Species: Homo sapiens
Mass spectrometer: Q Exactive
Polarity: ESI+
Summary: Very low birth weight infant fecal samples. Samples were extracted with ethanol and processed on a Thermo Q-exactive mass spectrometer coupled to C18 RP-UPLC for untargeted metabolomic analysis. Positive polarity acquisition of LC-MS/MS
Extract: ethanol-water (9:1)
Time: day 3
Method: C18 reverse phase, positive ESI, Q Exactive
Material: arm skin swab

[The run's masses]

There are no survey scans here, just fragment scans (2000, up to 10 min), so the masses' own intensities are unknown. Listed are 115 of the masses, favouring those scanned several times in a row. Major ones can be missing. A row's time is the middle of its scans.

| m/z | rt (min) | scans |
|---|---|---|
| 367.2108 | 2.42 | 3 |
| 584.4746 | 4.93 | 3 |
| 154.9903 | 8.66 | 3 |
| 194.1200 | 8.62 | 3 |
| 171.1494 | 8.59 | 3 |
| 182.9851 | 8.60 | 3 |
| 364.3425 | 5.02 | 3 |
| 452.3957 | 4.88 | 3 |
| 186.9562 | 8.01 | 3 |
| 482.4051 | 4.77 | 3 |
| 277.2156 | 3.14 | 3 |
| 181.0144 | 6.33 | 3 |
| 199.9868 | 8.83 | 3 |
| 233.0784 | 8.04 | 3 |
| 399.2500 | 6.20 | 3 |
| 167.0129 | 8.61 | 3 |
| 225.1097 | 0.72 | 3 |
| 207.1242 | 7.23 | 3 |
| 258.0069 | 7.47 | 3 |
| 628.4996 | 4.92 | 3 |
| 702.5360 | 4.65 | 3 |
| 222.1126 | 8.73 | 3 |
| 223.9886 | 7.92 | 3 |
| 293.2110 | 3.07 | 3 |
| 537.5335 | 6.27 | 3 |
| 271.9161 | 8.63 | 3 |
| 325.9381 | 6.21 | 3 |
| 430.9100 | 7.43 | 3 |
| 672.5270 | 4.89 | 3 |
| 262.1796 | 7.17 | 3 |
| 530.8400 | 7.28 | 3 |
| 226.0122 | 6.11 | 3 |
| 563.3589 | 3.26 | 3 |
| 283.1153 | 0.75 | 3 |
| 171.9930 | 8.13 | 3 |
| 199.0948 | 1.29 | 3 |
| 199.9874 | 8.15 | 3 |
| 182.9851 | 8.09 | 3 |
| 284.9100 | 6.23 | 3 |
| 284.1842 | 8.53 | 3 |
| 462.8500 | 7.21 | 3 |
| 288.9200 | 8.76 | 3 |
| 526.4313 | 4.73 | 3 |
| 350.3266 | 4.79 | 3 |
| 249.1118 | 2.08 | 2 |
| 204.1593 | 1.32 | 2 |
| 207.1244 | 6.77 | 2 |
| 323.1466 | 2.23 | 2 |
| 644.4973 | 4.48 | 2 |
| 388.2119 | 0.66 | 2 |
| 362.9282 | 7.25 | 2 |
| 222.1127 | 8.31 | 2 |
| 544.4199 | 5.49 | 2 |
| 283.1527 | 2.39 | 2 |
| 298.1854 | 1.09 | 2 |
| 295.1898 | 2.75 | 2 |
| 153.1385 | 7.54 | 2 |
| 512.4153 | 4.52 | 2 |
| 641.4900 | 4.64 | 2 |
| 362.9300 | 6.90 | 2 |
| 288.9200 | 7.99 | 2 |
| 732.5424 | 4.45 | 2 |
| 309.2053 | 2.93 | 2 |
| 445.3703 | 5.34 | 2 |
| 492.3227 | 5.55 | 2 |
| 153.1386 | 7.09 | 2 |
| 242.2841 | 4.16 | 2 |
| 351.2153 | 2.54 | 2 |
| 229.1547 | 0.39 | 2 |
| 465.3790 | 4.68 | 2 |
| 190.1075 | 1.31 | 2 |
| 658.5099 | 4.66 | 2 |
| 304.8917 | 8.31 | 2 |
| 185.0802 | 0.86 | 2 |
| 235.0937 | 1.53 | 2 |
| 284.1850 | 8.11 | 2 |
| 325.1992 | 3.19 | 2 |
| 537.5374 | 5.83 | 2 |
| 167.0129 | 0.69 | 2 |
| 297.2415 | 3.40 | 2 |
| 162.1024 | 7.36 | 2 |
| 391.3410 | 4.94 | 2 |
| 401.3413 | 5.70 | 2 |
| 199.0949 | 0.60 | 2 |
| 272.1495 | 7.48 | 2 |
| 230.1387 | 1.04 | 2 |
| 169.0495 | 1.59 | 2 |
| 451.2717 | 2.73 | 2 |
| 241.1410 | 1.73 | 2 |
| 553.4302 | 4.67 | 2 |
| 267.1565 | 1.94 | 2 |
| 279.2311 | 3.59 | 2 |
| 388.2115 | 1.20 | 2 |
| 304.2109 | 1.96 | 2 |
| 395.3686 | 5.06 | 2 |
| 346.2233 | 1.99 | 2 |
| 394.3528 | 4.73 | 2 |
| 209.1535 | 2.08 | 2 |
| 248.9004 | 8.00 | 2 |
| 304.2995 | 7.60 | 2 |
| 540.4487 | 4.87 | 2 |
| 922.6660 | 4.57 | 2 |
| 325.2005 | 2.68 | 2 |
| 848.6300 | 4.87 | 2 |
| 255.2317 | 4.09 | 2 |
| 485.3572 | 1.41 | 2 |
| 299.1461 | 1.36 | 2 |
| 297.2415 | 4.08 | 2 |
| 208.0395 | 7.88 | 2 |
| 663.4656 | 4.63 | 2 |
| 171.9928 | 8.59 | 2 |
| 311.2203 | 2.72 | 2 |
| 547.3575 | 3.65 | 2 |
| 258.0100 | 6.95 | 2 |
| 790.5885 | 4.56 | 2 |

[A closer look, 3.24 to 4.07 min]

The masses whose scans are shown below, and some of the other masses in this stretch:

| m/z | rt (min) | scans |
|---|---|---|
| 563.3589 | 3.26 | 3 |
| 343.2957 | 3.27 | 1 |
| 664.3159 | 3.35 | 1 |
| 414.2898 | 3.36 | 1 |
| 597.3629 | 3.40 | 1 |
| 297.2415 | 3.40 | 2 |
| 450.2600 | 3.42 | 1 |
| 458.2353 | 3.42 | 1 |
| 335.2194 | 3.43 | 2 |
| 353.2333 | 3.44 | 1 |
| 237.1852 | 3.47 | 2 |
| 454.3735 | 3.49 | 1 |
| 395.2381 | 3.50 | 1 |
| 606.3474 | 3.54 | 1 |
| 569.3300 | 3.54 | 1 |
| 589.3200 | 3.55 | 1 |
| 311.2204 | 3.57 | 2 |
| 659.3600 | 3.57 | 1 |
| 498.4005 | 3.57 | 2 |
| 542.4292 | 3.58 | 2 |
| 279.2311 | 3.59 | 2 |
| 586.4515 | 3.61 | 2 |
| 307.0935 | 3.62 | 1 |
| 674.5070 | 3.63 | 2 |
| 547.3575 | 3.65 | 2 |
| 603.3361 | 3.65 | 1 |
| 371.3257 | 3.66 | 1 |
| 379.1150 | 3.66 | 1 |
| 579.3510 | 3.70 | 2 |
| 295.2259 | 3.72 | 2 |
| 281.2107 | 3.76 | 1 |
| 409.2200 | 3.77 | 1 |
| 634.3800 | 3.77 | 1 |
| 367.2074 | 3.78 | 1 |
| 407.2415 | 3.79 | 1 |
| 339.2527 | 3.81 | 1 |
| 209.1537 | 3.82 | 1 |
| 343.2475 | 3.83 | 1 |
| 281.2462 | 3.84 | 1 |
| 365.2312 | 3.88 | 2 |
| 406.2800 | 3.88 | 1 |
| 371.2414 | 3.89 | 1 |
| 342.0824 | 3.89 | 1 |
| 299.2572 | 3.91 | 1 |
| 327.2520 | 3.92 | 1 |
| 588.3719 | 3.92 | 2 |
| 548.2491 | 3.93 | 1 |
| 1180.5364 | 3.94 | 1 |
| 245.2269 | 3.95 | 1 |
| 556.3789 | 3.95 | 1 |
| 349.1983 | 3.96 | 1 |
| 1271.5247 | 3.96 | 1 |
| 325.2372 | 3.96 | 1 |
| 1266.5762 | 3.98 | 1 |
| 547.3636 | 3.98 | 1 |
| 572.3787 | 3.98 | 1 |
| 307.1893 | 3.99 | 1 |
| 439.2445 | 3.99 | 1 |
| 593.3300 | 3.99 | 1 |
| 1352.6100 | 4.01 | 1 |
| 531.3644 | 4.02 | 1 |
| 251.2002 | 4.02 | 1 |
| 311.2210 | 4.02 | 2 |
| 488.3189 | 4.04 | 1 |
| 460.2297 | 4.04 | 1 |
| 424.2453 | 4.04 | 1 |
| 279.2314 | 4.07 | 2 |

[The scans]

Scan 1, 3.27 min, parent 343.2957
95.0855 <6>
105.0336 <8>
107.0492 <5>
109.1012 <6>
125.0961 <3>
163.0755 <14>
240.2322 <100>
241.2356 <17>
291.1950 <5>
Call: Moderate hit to Lauramidopropyl betaine, CCCCCCCCCCCC(=O)NCCC[N+](C)(C)CC(=O)[O-]; C19H38N2O3 as [M+H]+. The formula is firmer than the structure. The spectrum does not place double bonds or branches.
Peak assignments: m/z 240.2322 C15H30NO+; m/z 109.1012 C8H13+; m/z 95.0855 C7H11+

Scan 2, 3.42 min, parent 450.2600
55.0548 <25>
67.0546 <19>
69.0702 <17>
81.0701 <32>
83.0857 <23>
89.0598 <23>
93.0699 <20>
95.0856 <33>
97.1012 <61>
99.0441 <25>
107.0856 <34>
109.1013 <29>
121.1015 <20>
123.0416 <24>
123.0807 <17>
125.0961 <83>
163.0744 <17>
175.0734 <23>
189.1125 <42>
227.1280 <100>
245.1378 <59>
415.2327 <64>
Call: Low-mass fragments fit 121.1015 C9H13+, 109.1013 C8H13+, 107.0856 C8H11+, 97.1012 C7H13+, 95.0856 C7H11+, 93.0699 C7H9+, 89.0598 C4H9O2+, 83.0857 C6H11+, 81.0701 C6H9+, 69.0702 C5H9+, 67.0546 C5H7+, 55.0548 C4H7+.

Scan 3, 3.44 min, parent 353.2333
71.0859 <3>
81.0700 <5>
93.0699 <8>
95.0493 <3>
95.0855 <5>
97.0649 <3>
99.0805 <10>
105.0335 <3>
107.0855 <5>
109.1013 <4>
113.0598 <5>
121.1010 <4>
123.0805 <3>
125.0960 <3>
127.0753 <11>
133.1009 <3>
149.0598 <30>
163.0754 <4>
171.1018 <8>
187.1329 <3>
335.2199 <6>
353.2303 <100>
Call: Level 3: related to FA 18:3;O, with +C2H2O2 (+58.0055 Da). (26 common, 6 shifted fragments) Likely C20H32O5, observed as [M+H]+. The link is tentative.
Peak assignments: m/z 353.2303 C20H33O5+ precursor; m/z 335.2199 C20H31O4+ (loss of H2O); m/z 171.1018 C9H15O3+; m/z 163.0754 C10H11O2+; m/z 149.0598 C9H9O2+; m/z 133.1009 C10H13+; m/z 127.0753 C7H11O2+; m/z 125.0960 C8H13O+; m/z 123.0805 C8H11O+; m/z 121.1010 C9H13+; m/z 113.0598 C6H9O2+; m/z 109.1013 C8H13+; m/z 107.0855 C8H11+; m/z 99.0805 C6H11O+; m/z 97.0649 C6H9O+; m/z 95.0855 C7H11+; m/z 95.0493 C6H7O+; m/z 93.0699 C7H9+; m/z 81.0700 C6H9+; m/z 71.0859 C5H11+

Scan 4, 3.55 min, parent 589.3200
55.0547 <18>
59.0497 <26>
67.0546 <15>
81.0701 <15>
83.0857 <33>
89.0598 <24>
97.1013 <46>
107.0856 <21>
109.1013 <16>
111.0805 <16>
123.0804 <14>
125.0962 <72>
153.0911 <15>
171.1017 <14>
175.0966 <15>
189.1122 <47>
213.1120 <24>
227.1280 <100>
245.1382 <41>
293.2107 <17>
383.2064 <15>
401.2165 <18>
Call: Composition C29H49O12+; not identified further. Another ion of the same compound would help confirm this.
Peak assignments: m/z 401.2165 C20H33O8+; m/z 383.2064 C20H31O7+; m/z 293.2107 C18H29O3+; m/z 245.1382 C12H21O5+; m/z 227.1280 C12H19O4+; m/z 213.1120 C11H17O4+; m/z 189.1122 C9H17O4+; m/z 175.0966 C8H15O4+; m/z 171.1017 C9H15O3+; m/z 153.0911 C9H13O2+; m/z 125.0962 C8H13O+; m/z 123.0804 C8H11O+; m/z 111.0805 C7H11O+; m/z 109.1013 C8H13+; m/z 107.0856 C8H11+; m/z 97.1013 C7H13+; m/z 89.0598 C4H9O2+; m/z 83.0857 C6H11+; m/z 81.0701 C6H9+; m/z 67.0546 C5H7+; m/z 59.0497 C3H7O+; m/z 55.0547 C4H7+

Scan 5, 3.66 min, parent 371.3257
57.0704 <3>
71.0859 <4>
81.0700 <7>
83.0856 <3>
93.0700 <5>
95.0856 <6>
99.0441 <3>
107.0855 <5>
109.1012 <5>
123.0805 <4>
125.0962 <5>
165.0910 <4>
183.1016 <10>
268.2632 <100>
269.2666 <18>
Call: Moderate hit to Myristamidopropyl betaine, CCCCCCCCCCCCCC(=O)NCCC[N+](C)(C)CC(=O)O; C21H43N2O3 as [M]+. The formula is firmer than the structure. Chain isomers are possible.
Peak assignments: m/z 268.2632 C17H34NO+; m/z 109.1012 C8H13+; m/z 95.0856 C7H11+; m/z 83.0856 C6H11+; m/z 81.0700 C6H9+; m/z 71.0859 C5H11+; m/z 57.0704 C4H9+

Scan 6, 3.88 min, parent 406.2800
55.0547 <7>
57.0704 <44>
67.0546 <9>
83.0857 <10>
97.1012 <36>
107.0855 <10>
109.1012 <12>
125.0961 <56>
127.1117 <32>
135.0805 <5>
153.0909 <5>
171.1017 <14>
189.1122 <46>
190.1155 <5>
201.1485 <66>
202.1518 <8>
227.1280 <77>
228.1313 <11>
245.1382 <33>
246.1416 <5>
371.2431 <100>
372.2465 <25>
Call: Tentative composition C20H40NO7+.
Peak assignments: m/z 371.2431 C20H35O6+ (loss of H2O + NH3); m/z 245.1382 C12H21O5+; m/z 201.1485 C11H21O3+; m/z 189.1122 C9H17O4+; m/z 171.1017 C9H15O3+; m/z 153.0909 C9H13O2+; m/z 135.0805 C9H11O+; m/z 127.1117 C8H15O+; m/z 125.0961 C8H13O+; m/z 109.1012 C8H13+; m/z 107.0855 C8H11+; m/z 97.1012 C7H13+; m/z 83.0857 C6H11+; m/z 67.0546 C5H7+; m/z 57.0704 C4H9+; m/z 55.0547 C4H7+

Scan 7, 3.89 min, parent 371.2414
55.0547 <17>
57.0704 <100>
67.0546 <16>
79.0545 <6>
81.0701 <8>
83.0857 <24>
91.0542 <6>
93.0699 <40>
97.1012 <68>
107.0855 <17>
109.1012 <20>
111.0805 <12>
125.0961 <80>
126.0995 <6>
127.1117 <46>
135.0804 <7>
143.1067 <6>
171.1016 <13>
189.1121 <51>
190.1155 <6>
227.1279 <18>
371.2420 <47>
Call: Tentative composition C20H35O6+.
Peak assignments: m/z 371.2420 C20H35O6+ precursor; m/z 227.1279 C12H19O4+; m/z 189.1121 C9H17O4+; m/z 171.1016 C9H15O3+; m/z 143.1067 C8H15O2+; m/z 135.0804 C9H11O+; m/z 127.1117 C8H15O+; m/z 125.0961 C8H13O+; m/z 111.0805 C7H11O+; m/z 109.1012 C8H13+; m/z 107.0855 C8H11+; m/z 97.1012 C7H13+; m/z 93.0699 C7H9+; m/z 91.0542 C7H7+; m/z 83.0857 C6H11+; m/z 81.0701 C6H9+; m/z 79.0545 C6H7+; m/z 67.0546 C5H7+; m/z 57.0704 C4H9+; m/z 55.0547 C4H7+

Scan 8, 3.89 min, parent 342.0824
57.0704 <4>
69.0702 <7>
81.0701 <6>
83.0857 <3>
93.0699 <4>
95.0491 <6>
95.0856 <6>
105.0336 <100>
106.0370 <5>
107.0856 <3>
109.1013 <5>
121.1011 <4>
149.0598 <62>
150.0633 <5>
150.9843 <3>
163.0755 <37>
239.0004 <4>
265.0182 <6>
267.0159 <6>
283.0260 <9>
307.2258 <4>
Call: Low-mass fragments fit 95.0856 C7H11+, 81.0701 C6H9+, 69.0702 C5H9+. Tentative formulas, best first: C14H16NO9+ 0.50.

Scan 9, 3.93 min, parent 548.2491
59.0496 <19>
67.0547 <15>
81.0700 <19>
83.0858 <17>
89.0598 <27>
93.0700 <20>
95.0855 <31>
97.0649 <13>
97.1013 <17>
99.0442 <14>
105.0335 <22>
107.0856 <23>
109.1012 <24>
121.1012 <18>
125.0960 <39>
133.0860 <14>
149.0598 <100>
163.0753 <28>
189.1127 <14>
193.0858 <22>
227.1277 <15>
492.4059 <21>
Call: Tentative composition C28H38NO10+.
Peak assignments: m/z 227.1277 C12H19O4+; m/z 193.0858 C11H13O3+; m/z 189.1127 C9H17O4+; m/z 163.0753 C10H11O2+; m/z 149.0598 C9H9O2+; m/z 133.0860 C6H13O3+; m/z 125.0960 C8H13O+; m/z 121.1012 C9H13+; m/z 109.1012 C8H13+; m/z 107.0856 C8H11+; m/z 105.0335 C7H5O+; m/z 99.0442 C5H7O2+; m/z 97.1013 C7H13+; m/z 97.0649 C6H9O+; m/z 95.0855 C7H11+; m/z 93.0700 C7H9+; m/z 89.0598 C4H9O2+; m/z 83.0858 C6H11+; m/z 81.0700 C6H9+; m/z 67.0547 C5H7+; m/z 59.0496 C3H7O+

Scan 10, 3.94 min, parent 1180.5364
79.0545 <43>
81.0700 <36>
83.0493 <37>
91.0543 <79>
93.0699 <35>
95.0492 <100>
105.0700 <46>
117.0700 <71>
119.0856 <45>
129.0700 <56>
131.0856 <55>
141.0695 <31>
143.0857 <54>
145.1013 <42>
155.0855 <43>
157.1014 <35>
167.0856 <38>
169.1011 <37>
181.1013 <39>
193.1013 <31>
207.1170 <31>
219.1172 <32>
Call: Low-mass fragments fit 169.1011 C13H13+, 157.1014 C12H13+, 155.0855 C12H11+, 145.1013 C11H13+, 143.0857 C11H11+, 141.0695 C11H9+, 131.0856 C10H11+, 129.0700 C10H9+, 119.0856 C9H11+, 117.0700 C9H9+, 105.0700 C8H9+, 93.0699 C7H9+, 91.0543 C7H7+, 81.0700 C6H9+, 79.0545 C6H7+.

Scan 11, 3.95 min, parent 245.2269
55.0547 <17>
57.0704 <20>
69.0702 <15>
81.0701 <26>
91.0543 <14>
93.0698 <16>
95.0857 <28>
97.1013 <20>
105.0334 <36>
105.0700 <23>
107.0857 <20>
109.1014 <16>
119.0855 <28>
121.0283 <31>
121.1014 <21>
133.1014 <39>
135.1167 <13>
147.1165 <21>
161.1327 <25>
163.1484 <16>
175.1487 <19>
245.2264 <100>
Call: Composition C18H29+; not identified further.
Peak assignments: m/z 245.2264 C18H29+ precursor; m/z 175.1487 C13H19+ (loss of C5H10); m/z 163.1484 C12H19+ (loss of C6H10); m/z 161.1327 C12H17+ (loss of C6H12); m/z 147.1165 C11H15+ (loss of C7H14); m/z 135.1167 C10H15+; m/z 133.1014 C10H13+; m/z 121.1014 C9H13+; m/z 119.0855 C9H11+; m/z 109.1014 C8H13+; m/z 107.0857 C8H11+; m/z 105.0700 C8H9+; m/z 97.1013 C7H13+; m/z 95.0857 C7H11+; m/z 93.0698 C7H9+; m/z 91.0543 C7H7+; m/z 81.0701 C6H9+; m/z 69.0702 C5H9+; m/z 57.0704 C4H9+; m/z 55.0547 C4H7+

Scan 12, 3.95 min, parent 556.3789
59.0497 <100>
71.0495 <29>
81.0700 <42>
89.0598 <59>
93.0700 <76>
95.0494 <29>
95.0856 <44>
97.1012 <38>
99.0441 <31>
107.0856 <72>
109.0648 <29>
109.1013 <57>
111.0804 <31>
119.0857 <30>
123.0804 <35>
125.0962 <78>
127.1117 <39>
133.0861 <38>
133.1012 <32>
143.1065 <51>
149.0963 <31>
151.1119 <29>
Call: Low-mass fragments fit 133.1012 C10H13+, 119.0857 C9H11+, 109.1013 C8H13+, 107.0856 C8H11+, 97.1012 C7H13+, 95.0856 C7H11+, 93.0700 C7H9+, 89.0598 C4H9O2+, 81.0700 C6H9+, 71.0495 C4H7O+, 59.0497 C3H7O+.

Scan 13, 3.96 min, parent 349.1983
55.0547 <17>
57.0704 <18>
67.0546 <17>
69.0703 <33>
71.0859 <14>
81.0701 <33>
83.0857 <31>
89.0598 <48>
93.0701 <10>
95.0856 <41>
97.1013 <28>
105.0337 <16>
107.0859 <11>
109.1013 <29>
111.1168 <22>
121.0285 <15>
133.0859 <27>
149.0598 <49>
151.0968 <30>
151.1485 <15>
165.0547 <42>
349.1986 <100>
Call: Tentative composition C18H30NaO5+. Another ion of the same compound would help confirm this.
Peak assignments: m/z 349.1986 C18H30NaO5+ precursor; m/z 165.0547 C9H9O3+; m/z 151.1485 C11H19+; m/z 151.0968 C6H15O4+; m/z 149.0598 C9H9O2+; m/z 121.0285 C7H5O2+; m/z 111.1168 C8H15+; m/z 109.1013 C8H13+; m/z 107.0859 C8H11+; m/z 105.0337 C7H5O+; m/z 97.1013 C7H13+; m/z 95.0856 C7H11+; m/z 93.0701 C7H9+; m/z 83.0857 C6H11+; m/z 81.0701 C6H9+; m/z 71.0859 C5H11+; m/z 69.0703 C5H9+; m/z 67.0546 C5H7+; m/z 57.0704 C4H9+; m/z 55.0547 C4H7+

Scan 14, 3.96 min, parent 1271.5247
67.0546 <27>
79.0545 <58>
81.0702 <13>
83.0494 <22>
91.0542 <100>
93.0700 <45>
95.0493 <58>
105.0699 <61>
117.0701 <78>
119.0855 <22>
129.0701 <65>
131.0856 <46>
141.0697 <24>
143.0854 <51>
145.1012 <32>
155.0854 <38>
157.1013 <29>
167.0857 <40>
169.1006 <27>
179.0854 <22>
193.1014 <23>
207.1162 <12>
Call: Low-mass fragments fit 169.1006 C13H13+, 157.1013 C12H13+, 155.0854 C12H11+, 145.1012 C11H13+, 143.0854 C11H11+, 141.0697 C11H9+, 131.0856 C10H11+, 129.0701 C10H9+, 119.0855 C9H11+, 117.0701 C9H9+, 105.0699 C8H9+, 93.0700 C7H9+, 91.0542 C7H7+, 81.0702 C6H9+, 79.0545 C6H7+, 67.0546 C5H7+.

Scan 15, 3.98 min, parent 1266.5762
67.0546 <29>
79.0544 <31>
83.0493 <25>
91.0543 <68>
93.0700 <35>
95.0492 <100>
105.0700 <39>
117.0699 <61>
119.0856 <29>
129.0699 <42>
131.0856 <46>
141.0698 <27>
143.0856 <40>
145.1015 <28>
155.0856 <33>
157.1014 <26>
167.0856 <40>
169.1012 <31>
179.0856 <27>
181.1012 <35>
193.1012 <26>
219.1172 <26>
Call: Low-mass fragments fit 169.1012 C13H13+, 157.1014 C12H13+, 155.0856 C12H11+, 145.1015 C11H13+, 143.0856 C11H11+, 141.0698 C11H9+, 131.0856 C10H11+, 129.0699 C10H9+, 119.0856 C9H11+, 117.0699 C9H9+, 105.0700 C8H9+, 93.0700 C7H9+, 91.0543 C7H7+, 79.0544 C6H7+, 67.0546 C5H7+.

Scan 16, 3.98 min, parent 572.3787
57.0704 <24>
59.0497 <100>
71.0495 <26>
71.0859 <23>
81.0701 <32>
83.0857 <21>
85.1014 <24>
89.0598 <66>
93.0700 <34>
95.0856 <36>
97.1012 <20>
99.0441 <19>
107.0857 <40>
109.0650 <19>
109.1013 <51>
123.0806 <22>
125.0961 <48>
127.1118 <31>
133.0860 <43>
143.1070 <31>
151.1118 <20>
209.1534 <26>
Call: Tentative composition C30H54NO9+. Another ion of the same compound would help confirm this.
Peak assignments: m/z 209.1534 C13H21O2+; m/z 151.1118 C10H15O+; m/z 143.1070 C8H15O2+; m/z 133.0860 C6H13O3+; m/z 127.1118 C8H15O+; m/z 125.0961 C8H13O+; m/z 123.0806 C8H11O+; m/z 109.1013 C8H13+; m/z 109.0650 C7H9O+; m/z 107.0857 C8H11+; m/z 99.0441 C5H7O2+; m/z 97.1012 C7H13+; m/z 95.0856 C7H11+; m/z 93.0700 C7H9+; m/z 89.0598 C4H9O2+; m/z 85.1014 C6H13+; m/z 83.0857 C6H11+; m/z 81.0701 C6H9+; m/z 71.0859 C5H11+; m/z 71.0495 C4H7O+; m/z 59.0497 C3H7O+; m/z 57.0704 C4H9+

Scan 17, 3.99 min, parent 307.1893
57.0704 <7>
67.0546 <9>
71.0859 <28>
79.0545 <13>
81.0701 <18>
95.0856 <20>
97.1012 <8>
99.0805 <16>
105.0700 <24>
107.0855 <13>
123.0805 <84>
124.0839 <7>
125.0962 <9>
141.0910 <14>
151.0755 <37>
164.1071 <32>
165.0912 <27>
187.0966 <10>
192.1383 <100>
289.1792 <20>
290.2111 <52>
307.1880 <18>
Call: Tentative composition C18H27O4+. This scan alone may not settle the call.
Peak assignments: m/z 307.1880 C18H27O4+ precursor; m/z 289.1792 C18H25O3+ (loss of H2O); m/z 187.0966 C9H15O4+; m/z 165.0912 C10H13O2+; m/z 151.0755 C9H11O2+; m/z 141.0910 C8H13O2+; m/z 125.0962 C8H13O+; m/z 123.0805 C8H11O+; m/z 107.0855 C8H11+; m/z 105.0700 C8H9+; m/z 99.0805 C6H11O+; m/z 97.1012 C7H13+; m/z 95.0856 C7H11+; m/z 81.0701 C6H9+; m/z 79.0545 C6H7+; m/z 71.0859 C5H11+; m/z 67.0546 C5H7+; m/z 57.0704 C4H9+

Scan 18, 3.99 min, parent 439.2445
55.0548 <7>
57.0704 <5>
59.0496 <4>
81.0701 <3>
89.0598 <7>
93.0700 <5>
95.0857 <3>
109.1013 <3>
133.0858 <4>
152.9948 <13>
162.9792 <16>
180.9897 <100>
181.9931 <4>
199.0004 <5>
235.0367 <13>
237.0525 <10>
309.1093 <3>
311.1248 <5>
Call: Likely formula C20H39O8P ([M+H]+, ion C20H40O8P+).
Ranked candidates for C20H39O8P [M+H]+: CCCCOC(=O)C(CC(=O)OCCCCO)P(=O)(OCCCC)OCCCC (in silico) (12%); CCCCOC(=O)C(CC(=O)OCC(O)CC)P(=O)(OCCCC)OCCCC (in silico) (3%); not listed (85%)
Peak assignments: m/z 311.1248 C12H24O7P+; m/z 237.0525 C8H14O6P+; m/z 235.0367 C8H12O6P+; m/z 199.0004 C4H8O7P+; m/z 180.9897 C4H6O6P+; m/z 162.9792 C4H4O5P+; m/z 152.9948 C3H6O5P+; m/z 133.0858 C6H13O3+; m/z 93.0700 C7H9+; m/z 89.0598 C4H9O2+; m/z 57.0704 C4H9+; m/z 55.0548 C4H7+

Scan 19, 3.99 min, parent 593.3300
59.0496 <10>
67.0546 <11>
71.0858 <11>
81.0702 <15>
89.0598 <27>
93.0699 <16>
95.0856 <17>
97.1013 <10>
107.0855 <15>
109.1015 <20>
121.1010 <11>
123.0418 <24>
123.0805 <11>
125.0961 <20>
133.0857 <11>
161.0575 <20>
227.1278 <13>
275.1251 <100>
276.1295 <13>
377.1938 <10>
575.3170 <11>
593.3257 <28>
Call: Likely formula C30H50O10 ([M+Na]+, ion C30H50NaO10+). Another ion of the same compound would help confirm this.
Peak assignments: m/z 593.3257 C30H50NaO10+ precursor; m/z 575.3170 C30H48NaO9+ (loss of H2O); m/z 275.1251 C14H20NaO4+; m/z 227.1278 C12H19O4+; m/z 161.0575 C8H10NaO2+; m/z 133.0857 C6H13O3+; m/z 125.0961 C8H13O+; m/z 123.0805 C8H11O+; m/z 123.0418 C5H8NaO2+; m/z 121.1010 C9H13+; m/z 109.1015 C8H13+; m/z 107.0855 C8H11+; m/z 97.1013 C7H13+; m/z 95.0856 C7H11+; m/z 93.0699 C7H9+; m/z 89.0598 C4H9O2+; m/z 81.0702 C6H9+; m/z 71.0858 C5H11+; m/z 67.0546 C5H7+; m/z 59.0496 C3H7O+

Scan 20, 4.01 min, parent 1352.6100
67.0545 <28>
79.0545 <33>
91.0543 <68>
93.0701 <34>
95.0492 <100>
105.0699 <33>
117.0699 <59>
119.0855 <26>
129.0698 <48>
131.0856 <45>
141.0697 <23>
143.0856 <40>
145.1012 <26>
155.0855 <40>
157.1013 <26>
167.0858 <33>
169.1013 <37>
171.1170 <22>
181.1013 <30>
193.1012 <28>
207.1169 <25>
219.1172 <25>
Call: Low-mass fragments fit 171.1170 C13H15+, 169.1013 C13H13+, 157.1013 C12H13+, 155.0855 C12H11+, 145.1012 C11H13+, 143.0856 C11H11+, 141.0697 C11H9+, 131.0856 C10H11+, 129.0698 C10H9+, 119.0855 C9H11+, 117.0699 C9H9+, 105.0699 C8H9+, 93.0701 C7H9+, 91.0543 C7H7+, 79.0545 C6H7+, 67.0545 C5H7+.

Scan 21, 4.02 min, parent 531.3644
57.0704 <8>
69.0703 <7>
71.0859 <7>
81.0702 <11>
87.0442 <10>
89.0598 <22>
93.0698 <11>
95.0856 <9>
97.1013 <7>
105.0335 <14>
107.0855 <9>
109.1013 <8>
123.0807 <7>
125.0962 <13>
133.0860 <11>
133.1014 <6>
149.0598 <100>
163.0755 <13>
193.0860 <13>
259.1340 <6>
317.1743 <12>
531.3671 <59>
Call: Likely formula C30H52O6 ([M+Na]+, ion C30H52NaO6+). This scan alone may not settle the call.
Peak assignments: m/z 531.3671 C30H52NaO6+ precursor; m/z 317.1743 C17H26NaO4+; m/z 259.1340 C16H19O3+; m/z 193.0860 C11H13O3+; m/z 163.0755 C10H11O2+; m/z 149.0598 C9H9O2+; m/z 133.1014 C10H13+; m/z 125.0962 C8H13O+; m/z 123.0807 C8H11O+; m/z 109.1013 C8H13+; m/z 107.0855 C8H11+; m/z 105.0335 C7H5O+; m/z 97.1013 C7H13+; m/z 95.0856 C7H11+; m/z 93.0698 C7H9+; m/z 87.0442 C4H7O2+; m/z 81.0702 C6H9+; m/z 71.0859 C5H11+; m/z 69.0703 C5H9+; m/z 57.0704 C4H9+

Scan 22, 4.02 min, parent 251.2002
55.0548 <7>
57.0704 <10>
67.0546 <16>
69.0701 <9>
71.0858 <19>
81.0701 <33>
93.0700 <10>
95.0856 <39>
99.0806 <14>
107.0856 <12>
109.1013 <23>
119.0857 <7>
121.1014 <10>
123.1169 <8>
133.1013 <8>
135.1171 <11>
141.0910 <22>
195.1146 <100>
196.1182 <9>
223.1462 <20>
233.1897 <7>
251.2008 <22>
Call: Composition C16H27O2+; not identified further.
Peak assignments: m/z 251.2008 C16H27O2+ precursor; m/z 233.1897 C16H25O+ (loss of H2O); m/z 141.0910 C8H13O2+; m/z 135.1171 C10H15+; m/z 133.1013 C10H13+; m/z 123.1169 C9H15+; m/z 121.1014 C9H13+; m/z 119.0857 C9H11+; m/z 109.1013 C8H13+; m/z 107.0856 C8H11+; m/z 99.0806 C6H11O+; m/z 95.0856 C7H11+; m/z 93.0700 C7H9+; m/z 81.0701 C6H9+; m/z 71.0858 C5H11+; m/z 69.0701 C5H9+; m/z 67.0546 C5H7+; m/z 57.0704 C4H9+; m/z 55.0548 C4H7+

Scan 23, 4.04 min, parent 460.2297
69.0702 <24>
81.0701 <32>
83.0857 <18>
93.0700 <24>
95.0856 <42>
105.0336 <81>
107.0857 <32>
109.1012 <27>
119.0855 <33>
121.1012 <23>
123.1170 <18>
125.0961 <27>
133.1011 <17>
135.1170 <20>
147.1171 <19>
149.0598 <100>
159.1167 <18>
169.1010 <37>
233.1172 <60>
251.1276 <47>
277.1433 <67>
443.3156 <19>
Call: Likely formula C25H30O7 ([M+NH4]+, ion C25H34NO7+). Likely class: Benzene and substituted derivatives.
Peak assignments: m/z 277.1433 C16H21O4+; m/z 251.1276 C14H19O4+; m/z 233.1172 C14H17O3+; m/z 169.1010 C13H13+; m/z 159.1167 C12H15+; m/z 149.0598 C9H9O2+; m/z 147.1171 C11H15+; m/z 135.1170 C10H15+; m/z 133.1011 C10H13+; m/z 125.0961 C8H13O+; m/z 123.1170 C9H15+; m/z 121.1012 C9H13+; m/z 119.0855 C9H11+; m/z 109.1012 C8H13+; m/z 107.0857 C8H11+; m/z 105.0336 C7H5O+; m/z 95.0856 C7H11+; m/z 93.0700 C7H9+; m/z 83.0857 C6H11+; m/z 81.0701 C6H9+; m/z 69.0702 C5H9+

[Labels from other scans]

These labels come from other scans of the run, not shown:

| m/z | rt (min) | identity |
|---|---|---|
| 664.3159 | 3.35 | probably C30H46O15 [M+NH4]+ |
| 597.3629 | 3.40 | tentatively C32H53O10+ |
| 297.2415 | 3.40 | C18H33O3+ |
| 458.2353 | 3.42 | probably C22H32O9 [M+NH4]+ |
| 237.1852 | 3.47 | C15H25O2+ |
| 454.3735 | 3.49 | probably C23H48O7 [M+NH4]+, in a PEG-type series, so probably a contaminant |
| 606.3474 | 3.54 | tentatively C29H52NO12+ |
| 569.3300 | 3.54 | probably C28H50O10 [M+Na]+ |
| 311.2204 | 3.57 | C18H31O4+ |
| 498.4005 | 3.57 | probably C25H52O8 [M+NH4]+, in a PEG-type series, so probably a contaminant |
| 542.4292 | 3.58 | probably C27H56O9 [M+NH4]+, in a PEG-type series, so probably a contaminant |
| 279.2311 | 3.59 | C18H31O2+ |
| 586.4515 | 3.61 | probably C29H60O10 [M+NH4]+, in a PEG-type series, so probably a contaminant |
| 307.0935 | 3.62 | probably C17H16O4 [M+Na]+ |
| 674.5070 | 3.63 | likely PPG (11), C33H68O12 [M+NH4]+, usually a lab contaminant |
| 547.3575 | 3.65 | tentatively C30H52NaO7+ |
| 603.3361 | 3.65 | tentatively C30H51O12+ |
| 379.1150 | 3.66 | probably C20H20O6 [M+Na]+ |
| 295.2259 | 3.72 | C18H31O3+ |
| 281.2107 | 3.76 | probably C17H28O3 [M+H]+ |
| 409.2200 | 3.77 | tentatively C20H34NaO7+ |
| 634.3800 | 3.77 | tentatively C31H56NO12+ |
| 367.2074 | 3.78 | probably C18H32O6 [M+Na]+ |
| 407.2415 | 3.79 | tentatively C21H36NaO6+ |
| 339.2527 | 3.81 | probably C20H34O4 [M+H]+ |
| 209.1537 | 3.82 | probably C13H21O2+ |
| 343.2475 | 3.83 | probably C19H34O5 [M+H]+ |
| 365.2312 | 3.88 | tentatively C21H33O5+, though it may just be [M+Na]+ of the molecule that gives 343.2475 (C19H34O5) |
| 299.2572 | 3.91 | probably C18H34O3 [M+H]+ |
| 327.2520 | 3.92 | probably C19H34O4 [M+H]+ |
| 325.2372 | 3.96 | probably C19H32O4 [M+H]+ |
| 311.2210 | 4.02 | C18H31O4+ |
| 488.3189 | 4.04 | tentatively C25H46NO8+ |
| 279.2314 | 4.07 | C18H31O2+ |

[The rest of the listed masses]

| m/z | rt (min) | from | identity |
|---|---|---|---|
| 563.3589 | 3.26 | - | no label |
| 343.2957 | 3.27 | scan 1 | tentatively Lauramidopropyl betaine or an isomer, C19H38N2O3 [M+H]+, usually a lab contaminant |
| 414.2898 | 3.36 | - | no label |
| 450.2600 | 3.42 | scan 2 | no label |
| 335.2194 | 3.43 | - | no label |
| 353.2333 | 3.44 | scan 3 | probably C20H32O5 [M+H]+ |
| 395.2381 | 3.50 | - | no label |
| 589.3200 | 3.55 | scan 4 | probably C29H49O12+ |
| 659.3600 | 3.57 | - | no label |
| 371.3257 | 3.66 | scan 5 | tentatively Myristamidopropyl betaine or an isomer, C21H43N2O3 [M]+, usually a lab contaminant |
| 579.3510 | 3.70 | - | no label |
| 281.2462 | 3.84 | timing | probably [M+H-H2O]+ of the molecule that gives 299.2572 (C18H34O3) |
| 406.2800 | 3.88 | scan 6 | tentatively C20H40NO7+ |
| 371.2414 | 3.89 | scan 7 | tentatively C20H35O6+ |
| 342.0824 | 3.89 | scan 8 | no label |
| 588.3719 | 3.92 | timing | probably [M+NH4]+ of the molecule that gives 593.3300 (C30H50O10) |
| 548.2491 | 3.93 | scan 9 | tentatively C28H38NO10+ |
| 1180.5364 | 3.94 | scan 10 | no label |
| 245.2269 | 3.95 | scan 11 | C18H29+ |
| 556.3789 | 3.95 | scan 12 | no label |
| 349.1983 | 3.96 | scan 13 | tentatively C18H30NaO5+ |
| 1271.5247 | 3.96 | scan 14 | no label |
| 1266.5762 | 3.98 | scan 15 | no label |
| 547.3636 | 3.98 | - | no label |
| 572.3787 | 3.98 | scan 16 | tentatively C30H54NO9+ |
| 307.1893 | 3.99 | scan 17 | tentatively C18H27O4+ |
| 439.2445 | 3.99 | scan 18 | probably C20H39O8P [M+H]+ |
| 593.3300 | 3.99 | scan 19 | probably C30H50O10 [M+Na]+ |
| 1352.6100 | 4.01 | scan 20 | no label |
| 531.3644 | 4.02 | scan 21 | probably C30H52O6 [M+Na]+ |
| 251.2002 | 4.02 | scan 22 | C16H27O2+ |
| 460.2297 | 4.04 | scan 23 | probably C25H30O7 [M+NH4]+ |
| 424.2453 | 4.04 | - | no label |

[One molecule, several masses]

- At 3.91 min, 2 masses probably come from one molecule, C18H34O3: 299.2572 [M+H]+ and 281.2462 [M+H-H2O]+.
- At 3.99 min, 2 masses probably come from one molecule, C30H50O10: 593.3300 [M+Na]+ and 588.3719 [M+NH4]+.